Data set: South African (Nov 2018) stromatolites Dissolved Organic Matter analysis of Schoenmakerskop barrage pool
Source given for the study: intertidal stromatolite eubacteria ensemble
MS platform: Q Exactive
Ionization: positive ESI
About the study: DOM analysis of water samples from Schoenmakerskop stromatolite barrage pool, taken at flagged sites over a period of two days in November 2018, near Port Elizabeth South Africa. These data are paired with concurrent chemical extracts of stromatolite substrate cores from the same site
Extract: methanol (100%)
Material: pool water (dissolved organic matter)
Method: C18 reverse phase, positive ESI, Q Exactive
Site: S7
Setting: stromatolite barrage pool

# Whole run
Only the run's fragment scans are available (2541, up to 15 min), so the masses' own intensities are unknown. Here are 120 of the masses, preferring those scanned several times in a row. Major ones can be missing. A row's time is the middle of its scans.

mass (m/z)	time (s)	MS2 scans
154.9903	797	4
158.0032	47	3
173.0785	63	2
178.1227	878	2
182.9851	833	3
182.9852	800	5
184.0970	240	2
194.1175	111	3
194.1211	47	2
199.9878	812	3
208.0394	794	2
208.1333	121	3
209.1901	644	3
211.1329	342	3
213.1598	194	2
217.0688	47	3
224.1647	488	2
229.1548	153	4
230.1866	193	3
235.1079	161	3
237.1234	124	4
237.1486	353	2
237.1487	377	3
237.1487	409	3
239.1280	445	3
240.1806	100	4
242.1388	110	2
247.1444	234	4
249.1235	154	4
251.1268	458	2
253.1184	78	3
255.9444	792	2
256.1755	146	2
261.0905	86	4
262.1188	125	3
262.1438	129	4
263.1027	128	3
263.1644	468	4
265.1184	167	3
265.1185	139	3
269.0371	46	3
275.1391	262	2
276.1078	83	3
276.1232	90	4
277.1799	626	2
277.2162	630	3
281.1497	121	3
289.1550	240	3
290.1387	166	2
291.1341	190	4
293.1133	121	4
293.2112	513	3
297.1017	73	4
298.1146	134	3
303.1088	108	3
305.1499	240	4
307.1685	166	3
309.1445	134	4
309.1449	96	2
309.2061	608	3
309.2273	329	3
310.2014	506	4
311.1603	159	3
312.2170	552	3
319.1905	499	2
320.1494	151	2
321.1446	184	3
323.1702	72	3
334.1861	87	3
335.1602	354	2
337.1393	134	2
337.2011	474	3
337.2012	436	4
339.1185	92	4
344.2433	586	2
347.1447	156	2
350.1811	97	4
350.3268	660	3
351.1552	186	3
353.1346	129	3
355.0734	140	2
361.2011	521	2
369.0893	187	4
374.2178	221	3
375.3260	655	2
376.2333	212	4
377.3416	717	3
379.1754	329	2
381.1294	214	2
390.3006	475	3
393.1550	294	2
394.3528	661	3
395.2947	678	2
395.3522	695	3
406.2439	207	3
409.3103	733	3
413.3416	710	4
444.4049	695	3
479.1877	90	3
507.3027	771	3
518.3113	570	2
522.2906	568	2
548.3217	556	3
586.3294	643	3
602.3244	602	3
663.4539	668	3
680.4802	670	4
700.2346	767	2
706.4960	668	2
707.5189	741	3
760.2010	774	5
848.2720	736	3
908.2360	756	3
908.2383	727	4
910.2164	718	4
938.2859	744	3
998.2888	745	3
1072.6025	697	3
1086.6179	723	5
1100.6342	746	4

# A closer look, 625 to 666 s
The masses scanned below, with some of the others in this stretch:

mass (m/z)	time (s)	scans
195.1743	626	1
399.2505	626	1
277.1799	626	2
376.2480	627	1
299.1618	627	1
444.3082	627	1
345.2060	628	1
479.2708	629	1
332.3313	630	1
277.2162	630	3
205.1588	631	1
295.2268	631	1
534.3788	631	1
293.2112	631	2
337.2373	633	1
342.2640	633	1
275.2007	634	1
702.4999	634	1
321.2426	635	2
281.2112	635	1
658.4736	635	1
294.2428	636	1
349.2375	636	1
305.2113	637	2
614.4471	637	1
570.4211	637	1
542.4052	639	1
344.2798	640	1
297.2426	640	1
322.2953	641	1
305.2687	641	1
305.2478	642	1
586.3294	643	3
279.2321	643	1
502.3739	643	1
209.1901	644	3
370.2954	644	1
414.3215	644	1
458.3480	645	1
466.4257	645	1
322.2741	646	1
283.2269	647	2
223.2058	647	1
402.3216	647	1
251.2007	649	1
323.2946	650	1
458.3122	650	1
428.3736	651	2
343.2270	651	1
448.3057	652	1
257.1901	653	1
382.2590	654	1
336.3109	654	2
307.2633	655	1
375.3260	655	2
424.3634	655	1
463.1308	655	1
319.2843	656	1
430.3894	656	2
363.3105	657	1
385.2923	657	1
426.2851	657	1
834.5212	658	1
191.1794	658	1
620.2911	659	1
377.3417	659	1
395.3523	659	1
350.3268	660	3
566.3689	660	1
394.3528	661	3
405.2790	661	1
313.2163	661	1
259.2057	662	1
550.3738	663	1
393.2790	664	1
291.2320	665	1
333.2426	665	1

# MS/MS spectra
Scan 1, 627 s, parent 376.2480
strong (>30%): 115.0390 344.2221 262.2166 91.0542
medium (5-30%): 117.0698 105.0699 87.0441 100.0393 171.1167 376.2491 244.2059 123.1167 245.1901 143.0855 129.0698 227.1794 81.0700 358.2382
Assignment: Ion formula C22H34NO4+; adduct and structure open.
Peak assignments:
- 81.0700 C6H9+
- 87.0441 C4H7O2+
- 91.0542 C7H7+
- 100.0393 C4H6NO2+
- 105.0699 C8H9+
- 115.0390 C5H7O3+
- 117.0698 C9H9+
- 123.1167 C9H15+
- 129.0698 C10H9+
- 143.0855 C11H11+
- 171.1167 C13H15+
- 227.1794 C17H23+ loss of C5H11NO4
- 244.2059 C17H26N+ loss of C5H8O4
- 245.1901 C17H25O+ loss of C5H9NO3
- 262.2166 C17H28NO+ loss of C5H6O3
- 344.2221 C21H30NO3+ loss of CH4O
- 358.2382 C22H32NO3+ loss of H2O
- 376.2491 C22H34NO4+ (precursor)

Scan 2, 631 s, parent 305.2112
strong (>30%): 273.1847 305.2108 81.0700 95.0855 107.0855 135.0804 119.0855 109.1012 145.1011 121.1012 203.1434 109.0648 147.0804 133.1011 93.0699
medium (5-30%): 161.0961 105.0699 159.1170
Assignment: Ion formula C19H29O3+; adduct and structure open.
Peak assignments:
- 81.0700 C6H9+
- 93.0699 C7H9+
- 95.0855 C7H11+
- 105.0699 C8H9+
- 107.0855 C8H11+ loss of C11H18O3
- 109.0648 C7H9O+ loss of C12H20O2
- 109.1012 C8H13+ loss of C11H16O3
- 119.0855 C9H11+ loss of C10H18O3
- 147.0804 C10H11O+ loss of C9H18O2
- 159.1170 C12H15+ loss of C7H14O3
- 161.0961 C11H13O+ loss of C8H16O2
- 203.1434 C14H19O+ loss of C5H10O2
- 273.1847 C18H25O2+ loss of CH4O
- 305.2108 C19H29O3+ (precursor)

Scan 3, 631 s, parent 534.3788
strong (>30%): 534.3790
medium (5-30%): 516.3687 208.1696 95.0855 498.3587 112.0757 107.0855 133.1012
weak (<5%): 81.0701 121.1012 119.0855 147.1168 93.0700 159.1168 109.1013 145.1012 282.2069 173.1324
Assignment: Ion formula C31H52NO6+; adduct and structure open.
Peak assignments:
- 81.0701 C6H9+
- 93.0700 C7H9+
- 95.0855 C7H11+
- 107.0855 C8H11+
- 109.1013 C8H13+
- 112.0757 C6H10NO+
- 119.0855 C9H11+
- 147.1168 C11H15+
- 159.1168 C12H15+
- 173.1324 C13H17+
- 208.1696 C13H22NO+
- 282.2069 C16H28NO3+
- 498.3587 C31H48NO4+ loss of 2 H2O
- 516.3687 C31H50NO5+ loss of H2O
- 534.3790 C31H52NO6+ (precursor)

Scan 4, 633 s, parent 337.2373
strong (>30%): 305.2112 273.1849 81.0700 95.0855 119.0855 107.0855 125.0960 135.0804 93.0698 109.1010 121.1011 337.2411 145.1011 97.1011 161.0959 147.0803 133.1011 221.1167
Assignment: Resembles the [M+H-H2O]+ spectrum of FA 18:3;O2 (m/z 293.2111); the precursor differs by +C2H4O. That gives C20H33O4+. The formula is firmer than the structure.
Peak assignments:
- 81.0700 C6H9+
- 93.0698 C7H9+
- 95.0855 C7H11+
- 97.1011 C7H13+
- 107.0855 C8H11+
- 109.1010 C8H13+
- 119.0855 C9H11+
- 125.0960 C8H13O+
- 161.0959 C11H13O+ loss of C9H20O3
- 337.2411 C20H33O4+ (precursor)

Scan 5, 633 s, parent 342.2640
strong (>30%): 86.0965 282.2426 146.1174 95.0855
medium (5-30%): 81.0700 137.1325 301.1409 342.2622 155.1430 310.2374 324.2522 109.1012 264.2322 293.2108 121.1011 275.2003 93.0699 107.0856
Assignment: Ion formula C19H36NO4+; adduct and structure open. Likely class: Carboxylic acids and derivatives.
Peak assignments:
- 81.0700 C6H9+
- 86.0965 C5H12N+
- 93.0699 C7H9+
- 95.0855 C7H11+
- 107.0856 C8H11+
- 109.1012 C8H13+
- 137.1325 C10H17+
- 146.1174 C7H16NO2+ loss of C12H20O2
- 155.1430 C10H19O+ loss of C9H17NO3
- 264.2322 C17H30NO+ loss of C2H6O3
- 275.2003 C18H27O2+
- 282.2426 C17H32NO2+ loss of C2H4O2
- 293.2108 C18H29O3+
- 310.2374 C18H32NO3+ loss of CH4O
- 342.2622 C19H36NO4+ (precursor)

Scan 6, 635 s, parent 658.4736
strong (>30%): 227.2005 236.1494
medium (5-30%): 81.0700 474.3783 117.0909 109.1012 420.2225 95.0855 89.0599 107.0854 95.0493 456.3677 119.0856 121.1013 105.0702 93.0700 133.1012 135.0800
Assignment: Ion formula C32H68NO12+; adduct and structure open.
Peak assignments:
- 81.0700 C6H9+
- 89.0599 C4H9O2+
- 93.0700 C7H9+
- 95.0493 C6H7O+
- 95.0855 C7H11+
- 105.0702 C8H9+
- 107.0854 C8H11+
- 109.1012 C8H13+
- 117.0909 C6H13O2+
- 119.0856 C9H11+
- 227.2005 C14H27O2+
- 236.1494 C10H22NO5+

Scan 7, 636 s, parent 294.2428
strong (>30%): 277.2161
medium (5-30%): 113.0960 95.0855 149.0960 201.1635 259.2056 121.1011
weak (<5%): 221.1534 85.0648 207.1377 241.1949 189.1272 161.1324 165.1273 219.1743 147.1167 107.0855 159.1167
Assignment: Ion C18H32NO2+, likely [M+NH4]+ of C18H28O2; structure open.
Peak assignments:
- 85.0648 C5H9O+
- 95.0855 C7H11+ loss of C11H21NO2
- 113.0960 C7H13O+ loss of C11H19NO
- 149.0960 C10H13O+ loss of C8H19NO
- 201.1635 C15H21+
- 221.1534 C14H21O2+ loss of C4H11N
- 259.2056 C18H27O+ loss of H2O + NH3
- 277.2161 C18H29O2+ loss of NH3

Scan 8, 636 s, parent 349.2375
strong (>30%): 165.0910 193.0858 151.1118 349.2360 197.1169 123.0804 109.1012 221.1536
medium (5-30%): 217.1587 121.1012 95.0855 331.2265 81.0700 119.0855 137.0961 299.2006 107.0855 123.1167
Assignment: Ion formula C21H33O4+; adduct and structure open.
Peak assignments:
- 81.0700 C6H9+
- 95.0855 C7H11+
- 107.0855 C8H11+
- 109.1012 C8H13+
- 119.0855 C9H11+
- 123.1167 C9H15+
- 137.0961 C9H13O+
- 151.1118 C10H15O+ loss of C11H18O3
- 165.0910 C10H13O2+ loss of C11H20O2
- 193.0858 C11H13O3+ loss of C10H20O
- 197.1169 C11H17O3+ loss of C10H16O
- 217.1587 C15H21O+ loss of C6H12O3
- 221.1536 C14H21O2+ loss of C7H12O2
- 299.2006 C20H27O2+
- 331.2265 C21H31O3+ loss of H2O
- 349.2360 C21H33O4+ (precursor)

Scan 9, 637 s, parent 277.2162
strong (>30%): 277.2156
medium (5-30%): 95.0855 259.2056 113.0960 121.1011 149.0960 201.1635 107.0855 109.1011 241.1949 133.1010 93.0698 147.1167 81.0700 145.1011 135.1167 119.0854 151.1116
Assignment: Ion formula C18H29O2+; adduct and structure open.
Peak assignments:
- 81.0700 C6H9+ loss of C12H20O2
- 93.0698 C7H9+ loss of C11H20O2
- 95.0855 C7H11+ loss of C11H18O2
- 107.0855 C8H11+ loss of C10H18O2
- 109.1011 C8H13+ loss of C10H16O2
- 113.0960 C7H13O+ loss of C11H16O
- 119.0854 C9H11+ loss of C9H18O2
- 135.1167 C10H15+ loss of C8H14O2
- 147.1167 C11H15+ loss of C7H14O2
- 149.0960 C10H13O+ loss of C8H16O
- 151.1116 C10H15O+ loss of C8H14O
- 201.1635 C15H21+ loss of C3H8O2
- 241.1949 C18H25+ loss of 2 H2O
- 259.2056 C18H27O+ loss of H2O
- 277.2156 C18H29O2+ (precursor)

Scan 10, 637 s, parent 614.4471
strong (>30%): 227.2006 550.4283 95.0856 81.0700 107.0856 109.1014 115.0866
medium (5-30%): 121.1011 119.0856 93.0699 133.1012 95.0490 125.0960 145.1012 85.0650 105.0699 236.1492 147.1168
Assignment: Ion formula C30H64NO11+; adduct and structure open.
Peak assignments:
- 81.0700 C6H9+
- 85.0650 C5H9O+
- 93.0699 C7H9+
- 95.0490 C6H7O+
- 95.0856 C7H11+
- 105.0699 C8H9+
- 107.0856 C8H11+
- 109.1014 C8H13+
- 119.0856 C9H11+
- 125.0960 C8H13O+
- 147.1168 C11H15+
- 227.2006 C14H27O2+
- 236.1492 C10H22NO5+

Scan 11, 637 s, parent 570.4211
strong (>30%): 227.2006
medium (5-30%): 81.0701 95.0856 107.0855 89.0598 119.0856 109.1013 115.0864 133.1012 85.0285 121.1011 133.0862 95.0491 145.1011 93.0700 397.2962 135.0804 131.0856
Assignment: Ion C28H60NO10+, likely [M+NH4]+ of C28H56O10; structure open.
Peak assignments:
- 81.0701 C6H9+
- 85.0285 C4H5O2+
- 89.0598 C4H9O2+
- 93.0700 C7H9+
- 95.0491 C6H7O+
- 95.0856 C7H11+
- 107.0855 C8H11+
- 109.1013 C8H13+
- 119.0856 C9H11+
- 131.0856 C10H11+
- 227.2006 C14H27O2+
Chance of each structure for C28H56O10 [M+NH4]+:
- 49% CCCCCCCCCCCC(=O)OCCOCCOCCOCCOCCOCCOCCOCCO
- 51% not listed

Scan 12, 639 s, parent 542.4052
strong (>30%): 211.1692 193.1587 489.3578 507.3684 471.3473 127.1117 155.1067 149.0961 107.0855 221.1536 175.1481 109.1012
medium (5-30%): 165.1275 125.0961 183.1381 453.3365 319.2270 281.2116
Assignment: Ion C30H56NO7+, likely [M+NH4]+ of C30H52O7; structure open. Likely class: Prenol lipids.
Peak assignments:
- 107.0855 C8H11+
- 109.1012 C8H13+
- 125.0961 C8H13O+
- 127.1117 C8H15O+
- 149.0961 C10H13O+
- 155.1067 C9H15O2+
- 165.1275 C11H17O+
- 175.1481 C13H19+
- 183.1381 C11H19O2+
- 193.1587 C13H21O+
- 211.1692 C13H23O2+
- 221.1536 C14H21O2+
- 281.2116 C17H29O3+
- 453.3365 C30H45O3+
- 471.3473 C30H47O4+
- 489.3578 C30H49O5+ loss of 2 H2O + NH3
- 507.3684 C30H51O6+ loss of H2O + NH3

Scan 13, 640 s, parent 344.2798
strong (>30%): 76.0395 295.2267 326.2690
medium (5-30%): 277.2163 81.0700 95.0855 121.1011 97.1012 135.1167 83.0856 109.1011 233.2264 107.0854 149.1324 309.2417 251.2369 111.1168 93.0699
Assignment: Ion formula C19H38NO4+; adduct and structure open. Likely class: Carboxylic acids and derivatives.
Peak assignments:
- 76.0395 C2H6NO2+
- 81.0700 C6H9+
- 83.0856 C6H11+
- 93.0699 C7H9+
- 95.0855 C7H11+
- 97.1012 C7H13+
- 107.0854 C8H11+
- 109.1011 C8H13+
- 111.1168 C8H15+
- 135.1167 C10H15+
- 149.1324 C11H17+
- 233.2264 C17H29+
- 251.2369 C17H31O+ loss of C2H7NO3
- 277.2163 C18H29O2+
- 295.2267 C18H31O3+
- 309.2417 C19H33O3+ loss of H2O + NH3
- 326.2690 C19H36NO3+ loss of H2O

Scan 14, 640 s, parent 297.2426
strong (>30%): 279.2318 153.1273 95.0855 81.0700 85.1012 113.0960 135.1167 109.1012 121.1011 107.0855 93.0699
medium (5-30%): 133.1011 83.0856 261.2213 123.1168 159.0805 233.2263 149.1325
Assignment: Probably FA 18:2;O, C18H32O3, as [M+H]+.
Peak assignments:
- 81.0700 C6H9+
- 83.0856 C6H11+
- 85.1012 C6H13+
- 93.0699 C7H9+
- 95.0855 C7H11+
- 107.0855 C8H11+ loss of C10H22O3
- 109.1012 C8H13+ loss of C10H20O3
- 113.0960 C7H13O+ loss of C11H20O2
- 123.1168 C9H15+ loss of C9H18O3
- 135.1167 C10H15+ loss of C8H18O3
- 149.1325 C11H17+ loss of C7H16O3
- 153.1273 C10H17O+ loss of C8H16O2
- 233.2263 C17H29+ loss of CH2O2 + H2O
- 261.2213 C18H29O+ loss of 2 H2O
- 279.2318 C18H31O2+ loss of H2O

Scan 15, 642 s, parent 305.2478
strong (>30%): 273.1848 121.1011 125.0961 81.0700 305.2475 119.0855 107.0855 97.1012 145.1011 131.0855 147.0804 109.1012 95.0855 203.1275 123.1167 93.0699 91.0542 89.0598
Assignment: Ion C20H33O2+, likely [M+H]+ of C20H32O2; structure open.
Peak assignments:
- 81.0700 C6H9+
- 91.0542 C7H7+
- 93.0699 C7H9+
- 95.0855 C7H11+
- 97.1012 C7H13+
- 107.0855 C8H11+ loss of C12H22O2
- 109.1012 C8H13+ loss of C12H20O2
- 119.0855 C9H11+ loss of C11H22O2
- 123.1167 C9H15+ loss of C11H18O2
- 125.0961 C8H13O+ loss of C12H20O
- 131.0855 C10H11+ loss of C10H22O2
- 147.0804 C10H11O+ loss of C10H22O
- 305.2475 C20H33O2+ (precursor)

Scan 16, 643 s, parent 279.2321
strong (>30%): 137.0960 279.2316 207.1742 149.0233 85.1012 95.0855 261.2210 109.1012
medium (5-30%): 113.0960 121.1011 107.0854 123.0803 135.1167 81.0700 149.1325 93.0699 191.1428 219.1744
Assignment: Comes out with scan 14, and together they fit one molecule, C18H32O3, as [M+H]+ there and [M+H-H2O]+ here. That would make the ion C18H31O2+.
Peak assignments:
- 81.0700 C6H9+ loss of C12H22O2
- 85.1012 C6H13+ loss of C12H18O2
- 93.0699 C7H9+ loss of C11H22O2
- 95.0855 C7H11+ loss of C11H20O2
- 107.0854 C8H11+ loss of C10H20O2
- 109.1012 C8H13+ loss of C10H18O2
- 113.0960 C7H13O+ loss of C11H18O
- 135.1167 C10H15+ loss of C8H16O2
- 137.0960 C9H13O+ loss of C9H18O
- 149.1325 C11H17+ loss of C7H14O2
- 191.1428 C13H19O+ loss of C5H12O
- 207.1742 C14H23O+ loss of C4H8O
- 219.1744 C15H23O+ loss of C3H8O
- 261.2210 C18H29O+ loss of H2O
- 279.2316 C18H31O2+ (precursor)

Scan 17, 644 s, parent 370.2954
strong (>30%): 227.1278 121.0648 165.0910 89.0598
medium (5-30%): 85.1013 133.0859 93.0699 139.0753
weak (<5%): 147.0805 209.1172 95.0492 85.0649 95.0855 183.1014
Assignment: Ion C21H40NO4+, likely [M+NH4]+ of C21H36O4; structure open. Likely class: Phenol ethers.
Peak assignments:
- 85.1013 C6H13+
- 93.0699 C7H9+
- 95.0492 C6H7O+
- 121.0648 C8H9O+
- 139.0753 C8H11O2+
- 147.0805 C10H11O+
- 165.0910 C10H13O2+
- 227.1278 C12H19O4+ loss of C9H21N
Chance of each structure for C21H36O4 [M+NH4]+:
- 29% CCCCCCC(C)(C)c1ccc(OCCOCCOCCO)cc1
- 71% not listed

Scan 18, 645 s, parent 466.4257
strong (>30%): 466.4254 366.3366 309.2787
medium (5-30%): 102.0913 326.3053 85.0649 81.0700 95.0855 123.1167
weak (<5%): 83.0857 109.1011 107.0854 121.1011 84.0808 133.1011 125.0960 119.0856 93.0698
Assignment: Ion formula C29H56NO3+; adduct and structure open. Likely class: Fatty Acyls.
Peak assignments:
- 81.0700 C6H9+
- 83.0857 C6H11+
- 84.0808 C5H10N+
- 85.0649 C5H9O+
- 93.0698 C7H9+
- 95.0855 C7H11+
- 102.0913 C5H12NO+
- 107.0854 C8H11+
- 109.1011 C8H13+
- 119.0856 C9H11+
- 123.1167 C9H15+
- 125.0960 C8H13O+
- 309.2787 C20H37O2+ loss of C9H19NO
- 326.3053 C20H40NO2+ loss of C9H16O
- 366.3366 C23H44NO2+ loss of C6H12O
- 466.4254 C29H56NO3+ (precursor)

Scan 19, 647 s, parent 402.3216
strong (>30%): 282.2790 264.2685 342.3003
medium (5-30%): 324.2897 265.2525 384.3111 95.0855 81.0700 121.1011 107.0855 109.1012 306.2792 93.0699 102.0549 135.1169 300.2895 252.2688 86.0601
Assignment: Ion C22H44NO5+, likely [M+H]+ of C22H43NO5; structure open.
Peak assignments:
- 81.0700 C6H9+
- 86.0601 C4H8NO+
- 93.0699 C7H9+
- 95.0855 C7H11+
- 102.0549 C4H8NO2+
- 107.0855 C8H11+
- 109.1012 C8H13+
- 135.1169 C10H15+
- 252.2688 C17H34N+ loss of C5H10O5
- 264.2685 C18H34N+ loss of C4H10O5
- 265.2525 C18H33O+ loss of C4H11NO4
- 282.2790 C18H36NO+ loss of C4H8O4
- 300.2895 C18H38NO2+ loss of C4H6O3
- 306.2792 C20H36NO+
- 324.2897 C20H38NO2+ loss of C2H6O3
- 342.3003 C20H40NO3+ loss of C2H4O2
- 384.3111 C22H42NO4+ loss of H2O
Chance of each structure for C22H43NO5 [M+H]+:
- 10% CCCCCCCCCCCCCCC(OC(C)=O)C(O)C(CO)NC(C)=O
- 5% CCCCCCCCCCCCCCC(O)C(O)C(CO)N(C(C)=O)C(C)=O
- 3% [(2R,3S,4R)-2-acetamido-3,4-dihydroxyoctadecyl] acetate, CCCCCCCCCCCCCCC(O)C(O)C(COC(C)=O)NC(C)=O
- 3% CCCCCCCCCCCCCCC(O)C(OC(C)=O)C(CO)NC(C)=O
- 79% not listed

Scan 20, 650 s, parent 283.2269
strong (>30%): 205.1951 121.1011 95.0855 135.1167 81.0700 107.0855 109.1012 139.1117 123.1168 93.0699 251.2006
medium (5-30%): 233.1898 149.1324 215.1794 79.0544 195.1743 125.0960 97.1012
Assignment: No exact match. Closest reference: FA 16:1 methyl ester ([M+H]+ 269.2475), shifted by +13.9793 (+O -H2). So [M+H]+ of C17H30O3. Treat the relationship as a lead only.
Peak assignments:
- 81.0700 C6H9+
- 93.0699 C7H9+ loss of C10H22O3
- 95.0855 C7H11+ loss of C10H20O3
- 97.1012 C7H13+ loss of C10H18O3
- 107.0855 C8H11+ loss of C9H20O3
- 109.1012 C8H13+ loss of C9H18O3
- 123.1168 C9H15+ loss of C8H16O3
- 125.0960 C8H13O+ loss of C9H18O2
- 135.1167 C10H15+ loss of C7H16O3
- 139.1117 C9H15O+ loss of C8H16O2
- 149.1324 C11H17+ loss of C6H14O3
- 233.1898 C16H25O+
- 251.2006 C16H27O2+ loss of CH4O

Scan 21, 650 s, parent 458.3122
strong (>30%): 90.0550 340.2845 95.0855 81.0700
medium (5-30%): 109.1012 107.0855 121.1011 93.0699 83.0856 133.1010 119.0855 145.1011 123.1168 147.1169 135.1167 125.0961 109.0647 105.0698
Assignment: Ion C24H44NO7+, likely [M+H]+ of C24H43NO7; structure open.
Peak assignments:
- 81.0700 C6H9+
- 83.0856 C6H11+
- 90.0550 C3H8NO2+
- 93.0699 C7H9+
- 95.0855 C7H11+
- 105.0698 C8H9+
- 107.0855 C8H11+
- 109.0647 C7H9O+
- 109.1012 C8H13+
- 119.0855 C9H11+
- 123.1168 C9H15+
- 125.0961 C8H13O+
- 135.1167 C10H15+
- 147.1169 C11H15+
- 340.2845 C20H38NO3+ loss of C4H6O4

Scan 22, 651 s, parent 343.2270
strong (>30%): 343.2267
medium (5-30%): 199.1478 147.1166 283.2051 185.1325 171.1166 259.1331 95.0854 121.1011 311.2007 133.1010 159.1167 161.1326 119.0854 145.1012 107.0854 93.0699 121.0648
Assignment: Ion formula C22H31O3+; adduct and structure open.
Peak assignments:
- 93.0699 C7H9+
- 95.0854 C7H11+
- 107.0854 C8H11+
- 119.0854 C9H11+
- 121.0648 C8H9O+
- 147.1166 C11H15+ loss of C11H16O3
- 159.1167 C12H15+ loss of C10H16O3
- 161.1326 C12H17+ loss of C10H14O3
- 171.1166 C13H15+ loss of C9H16O3
- 185.1325 C14H17+ loss of C8H14O3
- 199.1478 C15H19+ loss of C7H12O3
- 259.1331 C16H19O3+ loss of C6H12
- 283.2051 C20H27O+ loss of C2H4O2
- 311.2007 C21H27O2+ loss of CH4O
- 343.2267 C22H31O3+ (precursor)

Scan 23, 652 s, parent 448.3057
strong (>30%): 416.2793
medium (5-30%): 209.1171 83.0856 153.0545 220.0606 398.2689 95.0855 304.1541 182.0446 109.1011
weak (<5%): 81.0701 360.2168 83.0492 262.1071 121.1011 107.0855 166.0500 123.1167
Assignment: Ion formula C26H42NO5+; adduct and structure open.
Peak assignments:
- 81.0701 C6H9+
- 83.0492 C5H7O+
- 83.0856 C6H11+
- 95.0855 C7H11+
- 109.1011 C8H13+
- 153.0545 C8H9O3+
- 182.0446 C8H8NO4+
- 209.1171 C12H17O3+
- 220.0606 C11H10NO4+
- 262.1071 C14H16NO4+ loss of C12H26O
- 304.1541 C17H22NO4+ loss of C9H20O
- 360.2168 C21H30NO4+ loss of C5H12O
- 398.2689 C25H36NO3+
- 416.2793 C25H38NO4+ loss of CH4O

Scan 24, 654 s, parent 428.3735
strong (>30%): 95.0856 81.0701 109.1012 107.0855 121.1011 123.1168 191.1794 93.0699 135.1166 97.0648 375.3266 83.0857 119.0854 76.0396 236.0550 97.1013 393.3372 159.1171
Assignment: Ion formula probably C25H50NO4+.
Peak assignments:
- 81.0701 C6H9+
- 83.0857 C6H11+
- 93.0699 C7H9+
- 95.0856 C7H11+
- 97.0648 C6H9O+
- 97.1013 C7H13+
- 107.0855 C8H11+
- 109.1012 C8H13+
- 119.0854 C9H11+
- 123.1168 C9H15+
- 135.1166 C10H15+
- 159.1171 C12H15+
- 191.1794 C14H23+
- 375.3266 C25H43O2+ loss of 2 H2O + NH3
- 393.3372 C25H45O3+ loss of H2O + NH3

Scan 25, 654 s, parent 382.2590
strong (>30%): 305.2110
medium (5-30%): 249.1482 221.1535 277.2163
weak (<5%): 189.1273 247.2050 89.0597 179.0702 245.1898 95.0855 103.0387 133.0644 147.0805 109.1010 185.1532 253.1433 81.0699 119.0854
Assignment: Ion formula C21H36NO5+; adduct and structure open.
Peak assignments:
- 189.1273 C13H17O+ loss of C8H19NO4
- 221.1535 C14H21O2+ loss of C7H15NO3
- 249.1482 C15H21O3+ loss of C6H15NO2
- 277.2163 C18H29O2+ loss of C3H7NO3
- 305.2110 C19H29O3+ loss of C2H7NO2

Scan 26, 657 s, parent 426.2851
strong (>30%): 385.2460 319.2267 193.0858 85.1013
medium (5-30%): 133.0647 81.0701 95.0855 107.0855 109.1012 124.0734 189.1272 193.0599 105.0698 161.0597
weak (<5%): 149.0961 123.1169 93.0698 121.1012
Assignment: Ion formula C23H40NO6+; adduct and structure open.
Peak assignments:
- 81.0701 C6H9+
- 85.1013 C6H13+
- 93.0698 C7H9+
- 95.0855 C7H11+
- 105.0698 C8H9+
- 107.0855 C8H11+
- 109.1012 C8H13+
- 123.1169 C9H15+
- 133.0647 C9H9O+
- 149.0961 C10H13O+
- 161.0597 C10H9O2+
- 189.1272 C13H17O+
- 193.0858 C11H13O3+
- 319.2267 C20H31O3+ loss of C3H9NO3
- 385.2460 C20H35NO6+•

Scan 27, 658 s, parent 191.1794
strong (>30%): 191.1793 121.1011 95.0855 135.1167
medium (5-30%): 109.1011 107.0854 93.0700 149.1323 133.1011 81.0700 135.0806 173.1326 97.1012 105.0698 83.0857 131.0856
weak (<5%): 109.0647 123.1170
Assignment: Ion formula C14H23+; adduct and structure open.
Peak assignments:
- 81.0700 C6H9+ loss of C8H14
- 83.0857 C6H11+ loss of C8H12
- 93.0700 C7H9+ loss of C7H14
- 95.0855 C7H11+ loss of C7H12
- 97.1012 C7H13+ loss of C7H10
- 105.0698 C8H9+ loss of C6H14
- 107.0854 C8H11+ loss of C6H12
- 109.1011 C8H13+ loss of C6H10
- 123.1170 C9H15+ loss of C5H8
- 135.1167 C10H15+ loss of C4H8
- 149.1323 C11H17+ loss of C3H6
- 191.1793 C14H23+ (precursor)

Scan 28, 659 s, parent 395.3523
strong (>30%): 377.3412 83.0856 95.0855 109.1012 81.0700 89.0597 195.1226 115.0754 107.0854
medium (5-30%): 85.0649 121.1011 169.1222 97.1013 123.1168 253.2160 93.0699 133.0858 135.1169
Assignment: Ion formula C25H47O3+; adduct and structure open.
Peak assignments:
- 81.0700 C6H9+
- 83.0856 C6H11+
- 85.0649 C5H9O+
- 93.0699 C7H9+
- 95.0855 C7H11+
- 97.1013 C7H13+
- 107.0854 C8H11+
- 109.1012 C8H13+
- 115.0754 C6H11O2+
- 123.1168 C9H15+
- 135.1169 C10H15+
- 169.1222 C10H17O2+
- 253.2160 C16H29O2+ loss of C9H18O
- 377.3412 C25H45O2+ loss of H2O

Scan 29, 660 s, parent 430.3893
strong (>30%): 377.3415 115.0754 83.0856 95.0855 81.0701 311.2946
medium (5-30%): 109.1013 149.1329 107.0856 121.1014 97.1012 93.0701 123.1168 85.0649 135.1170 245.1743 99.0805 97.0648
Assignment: Ion formula C25H52NO4+; adduct and structure open.
Peak assignments:
- 81.0701 C6H9+
- 83.0856 C6H11+
- 85.0649 C5H9O+
- 93.0701 C7H9+
- 95.0855 C7H11+
- 97.0648 C6H9O+
- 97.1012 C7H13+
- 99.0805 C6H11O+
- 107.0856 C8H11+
- 109.1013 C8H13+
- 115.0754 C6H11O2+
- 123.1168 C9H15+
- 135.1170 C10H15+
- 149.1329 C11H17+
- 245.1743 C13H25O4+ loss of C12H27N
- 311.2946 C20H39O2+ loss of C5H13NO2
- 377.3415 C25H45O2+ loss of 2 H2O + NH3

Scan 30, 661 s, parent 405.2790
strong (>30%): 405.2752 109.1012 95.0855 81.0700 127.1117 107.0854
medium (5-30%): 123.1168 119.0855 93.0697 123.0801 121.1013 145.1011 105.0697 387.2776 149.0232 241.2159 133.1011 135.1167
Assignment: Candidate ion formulas, none certain: C28H37O2+ 0.83. If C28H37O2+: fragments: 241.2159 C15H29O2+, 135.1167 C10H15+, 127.1117 C8H15O+, 123.1168 C9H15+, 119.0855 C9H11+, 109.1012 C8H13+, 107.0854 C8H11+, 105.0697 C8H9+, 95.0855 C7H11+, 93.0697 C7H9+, 81.0700 C6H9+.

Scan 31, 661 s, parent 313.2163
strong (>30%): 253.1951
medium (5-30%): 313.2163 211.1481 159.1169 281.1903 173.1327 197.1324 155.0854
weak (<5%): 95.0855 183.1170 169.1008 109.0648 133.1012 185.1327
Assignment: Ion formula C21H29O2+; adduct and structure open. Likely class: Prenol lipids.
Peak assignments:
- 95.0855 C7H11+
- 155.0854 C12H11+ loss of C9H18O2
- 159.1169 C12H15+ loss of C9H14O2
- 173.1327 C13H17+ loss of C8H12O2
- 197.1324 C15H17+ loss of C6H12O2
- 211.1481 C16H19+ loss of C5H10O2
- 253.1951 C19H25+ loss of C2H4O2
- 281.1903 C20H25O+ loss of CH4O
- 313.2163 C21H29O2+ (precursor)

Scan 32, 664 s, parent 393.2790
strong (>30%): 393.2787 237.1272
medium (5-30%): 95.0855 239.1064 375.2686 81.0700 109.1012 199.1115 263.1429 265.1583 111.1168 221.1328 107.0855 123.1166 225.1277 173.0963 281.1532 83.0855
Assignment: Ion formula C27H37O2+; adduct and structure open.
Peak assignments:
- 81.0700 C6H9+
- 83.0855 C6H11+
- 95.0855 C7H11+
- 107.0855 C8H11+
- 109.1012 C8H13+
- 111.1168 C8H15+
- 123.1166 C9H15+
- 173.0963 C12H13O+
- 199.1115 C14H15O+ loss of C13H22O
- 221.1328 C17H17+ loss of C10H20O2
- 225.1277 C16H17O+ loss of C11H20O
- 237.1272 C17H17O+ loss of C10H20O
- 239.1064 C16H15O2+ loss of C11H22
- 263.1429 C19H19O+ loss of C8H18O
- 265.1583 C19H21O+ loss of C8H16O
- 281.1532 C19H21O2+ loss of C8H16
- 375.2686 C27H35O+ loss of H2O
- 393.2787 C27H37O2+ (precursor)

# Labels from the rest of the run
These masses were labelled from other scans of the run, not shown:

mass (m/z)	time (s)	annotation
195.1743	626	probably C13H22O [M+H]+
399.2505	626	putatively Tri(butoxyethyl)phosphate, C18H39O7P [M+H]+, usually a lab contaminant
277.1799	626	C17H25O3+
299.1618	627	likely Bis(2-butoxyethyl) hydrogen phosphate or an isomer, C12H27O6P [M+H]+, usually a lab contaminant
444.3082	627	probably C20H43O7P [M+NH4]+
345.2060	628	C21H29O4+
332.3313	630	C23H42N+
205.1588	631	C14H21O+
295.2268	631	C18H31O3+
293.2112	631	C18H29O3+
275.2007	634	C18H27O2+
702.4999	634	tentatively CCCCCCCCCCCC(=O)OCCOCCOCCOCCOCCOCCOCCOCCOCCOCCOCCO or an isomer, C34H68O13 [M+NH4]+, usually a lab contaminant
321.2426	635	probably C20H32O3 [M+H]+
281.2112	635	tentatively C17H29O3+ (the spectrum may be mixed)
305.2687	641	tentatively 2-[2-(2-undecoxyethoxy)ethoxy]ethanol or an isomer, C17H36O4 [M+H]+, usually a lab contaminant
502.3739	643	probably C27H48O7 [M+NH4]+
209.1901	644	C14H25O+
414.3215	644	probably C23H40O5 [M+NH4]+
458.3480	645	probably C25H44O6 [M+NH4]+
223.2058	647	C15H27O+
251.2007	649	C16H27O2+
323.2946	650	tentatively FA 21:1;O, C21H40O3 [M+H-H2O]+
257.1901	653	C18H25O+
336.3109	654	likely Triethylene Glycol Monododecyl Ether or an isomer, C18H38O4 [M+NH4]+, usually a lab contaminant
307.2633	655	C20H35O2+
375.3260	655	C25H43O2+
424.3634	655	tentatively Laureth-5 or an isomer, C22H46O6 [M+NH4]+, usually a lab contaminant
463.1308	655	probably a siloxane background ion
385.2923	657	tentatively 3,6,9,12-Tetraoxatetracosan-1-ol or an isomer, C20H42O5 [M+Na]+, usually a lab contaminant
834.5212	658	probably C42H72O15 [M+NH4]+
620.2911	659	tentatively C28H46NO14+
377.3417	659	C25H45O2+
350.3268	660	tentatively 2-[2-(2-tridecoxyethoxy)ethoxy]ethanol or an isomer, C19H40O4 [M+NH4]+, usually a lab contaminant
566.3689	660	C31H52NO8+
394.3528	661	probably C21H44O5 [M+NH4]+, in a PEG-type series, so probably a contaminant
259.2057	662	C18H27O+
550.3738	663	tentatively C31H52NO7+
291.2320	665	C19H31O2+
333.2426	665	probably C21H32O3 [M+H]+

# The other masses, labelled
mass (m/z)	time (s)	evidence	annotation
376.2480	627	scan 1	C22H34NO4+
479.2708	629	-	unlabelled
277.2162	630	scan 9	C18H29O2+
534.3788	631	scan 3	C31H52NO6+
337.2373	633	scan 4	C20H33O4+
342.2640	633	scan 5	C19H36NO4+
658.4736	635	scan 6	C32H68NO12+
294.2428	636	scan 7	probably C18H28O2 [M+NH4]+
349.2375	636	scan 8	C21H33O4+
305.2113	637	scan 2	C19H29O3+
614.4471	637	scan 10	C30H64NO11+
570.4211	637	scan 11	probably C28H56O10 [M+NH4]+
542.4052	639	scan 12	probably C30H52O7 [M+NH4]+
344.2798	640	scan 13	C19H38NO4+
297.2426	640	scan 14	likely FA 18:2;O, C18H32O3 [M+H]+
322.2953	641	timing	probably [M+NH4]+ of the molecule that gives 305.2687 (tentatively 2-[2-(2-undecoxyethoxy)ethoxy]ethanol or an isomer), usually a lab contaminant
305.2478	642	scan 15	probably C20H32O2 [M+H]+
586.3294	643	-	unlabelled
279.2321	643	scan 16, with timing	probably [M+H-H2O]+ of the molecule that gives 297.2426 (likely FA 18:2;O)
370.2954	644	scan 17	probably C21H36O4 [M+NH4]+
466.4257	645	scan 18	C29H56NO3+
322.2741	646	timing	probably [M+NH4]+ of the molecule that gives 305.2478 (C20H32O2)
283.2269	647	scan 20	probably C17H30O3 [M+H]+
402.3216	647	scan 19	probably C22H43NO5 [M+H]+
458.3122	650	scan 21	probably C24H43NO7 [M+H]+
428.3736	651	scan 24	tentatively C25H50NO4+
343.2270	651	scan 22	C22H31O3+
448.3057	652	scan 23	C26H42NO5+
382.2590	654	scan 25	C21H36NO5+
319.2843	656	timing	probably [M+H]+ of the molecule that gives 336.3109 (likely Triethylene Glycol Monododecyl Ether or an isomer), usually a lab contaminant
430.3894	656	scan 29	C25H52NO4+
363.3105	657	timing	probably [M+H]+ of the molecule that gives 385.2923 (tentatively 3,6,9,12-Tetraoxatetracosan-1-ol or an isomer), usually a lab contaminant
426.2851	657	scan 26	C23H40NO6+
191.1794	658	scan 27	C14H23+
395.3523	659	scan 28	C25H47O3+
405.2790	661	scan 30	unlabelled
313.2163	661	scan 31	C21H29O2+
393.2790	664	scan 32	C27H37O2+

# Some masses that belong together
- At 640 s, 2 masses probably come from one molecule, likely FA 18:2;O (C18H32O3): 297.2426 [M+H]+ and 279.2321 [M+H-H2O]+.
- At 641 s, 2 masses probably come from one molecule, tentatively 2-[2-(2-undecoxyethoxy)ethoxy]ethanol or an isomer (C17H36O4), usually a lab contaminant: 305.2687 [M+H]+ and 322.2953 [M+NH4]+.
- At 642 s, 2 masses probably come from one molecule, C20H32O2: 305.2478 [M+H]+ and 322.2741 [M+NH4]+.
- At 654 s, 2 masses probably come from one molecule, likely Triethylene Glycol Monododecyl Ether or an isomer (C18H38O4), usually a lab contaminant: 336.3109 [M+NH4]+ and 319.2843 [M+H]+.
- At 657 s, 2 masses probably come from one molecule, tentatively 3,6,9,12-Tetraoxatetracosan-1-ol or an isomer (C20H42O5), usually a lab contaminant: 385.2923 [M+Na]+ and 363.3105 [M+H]+.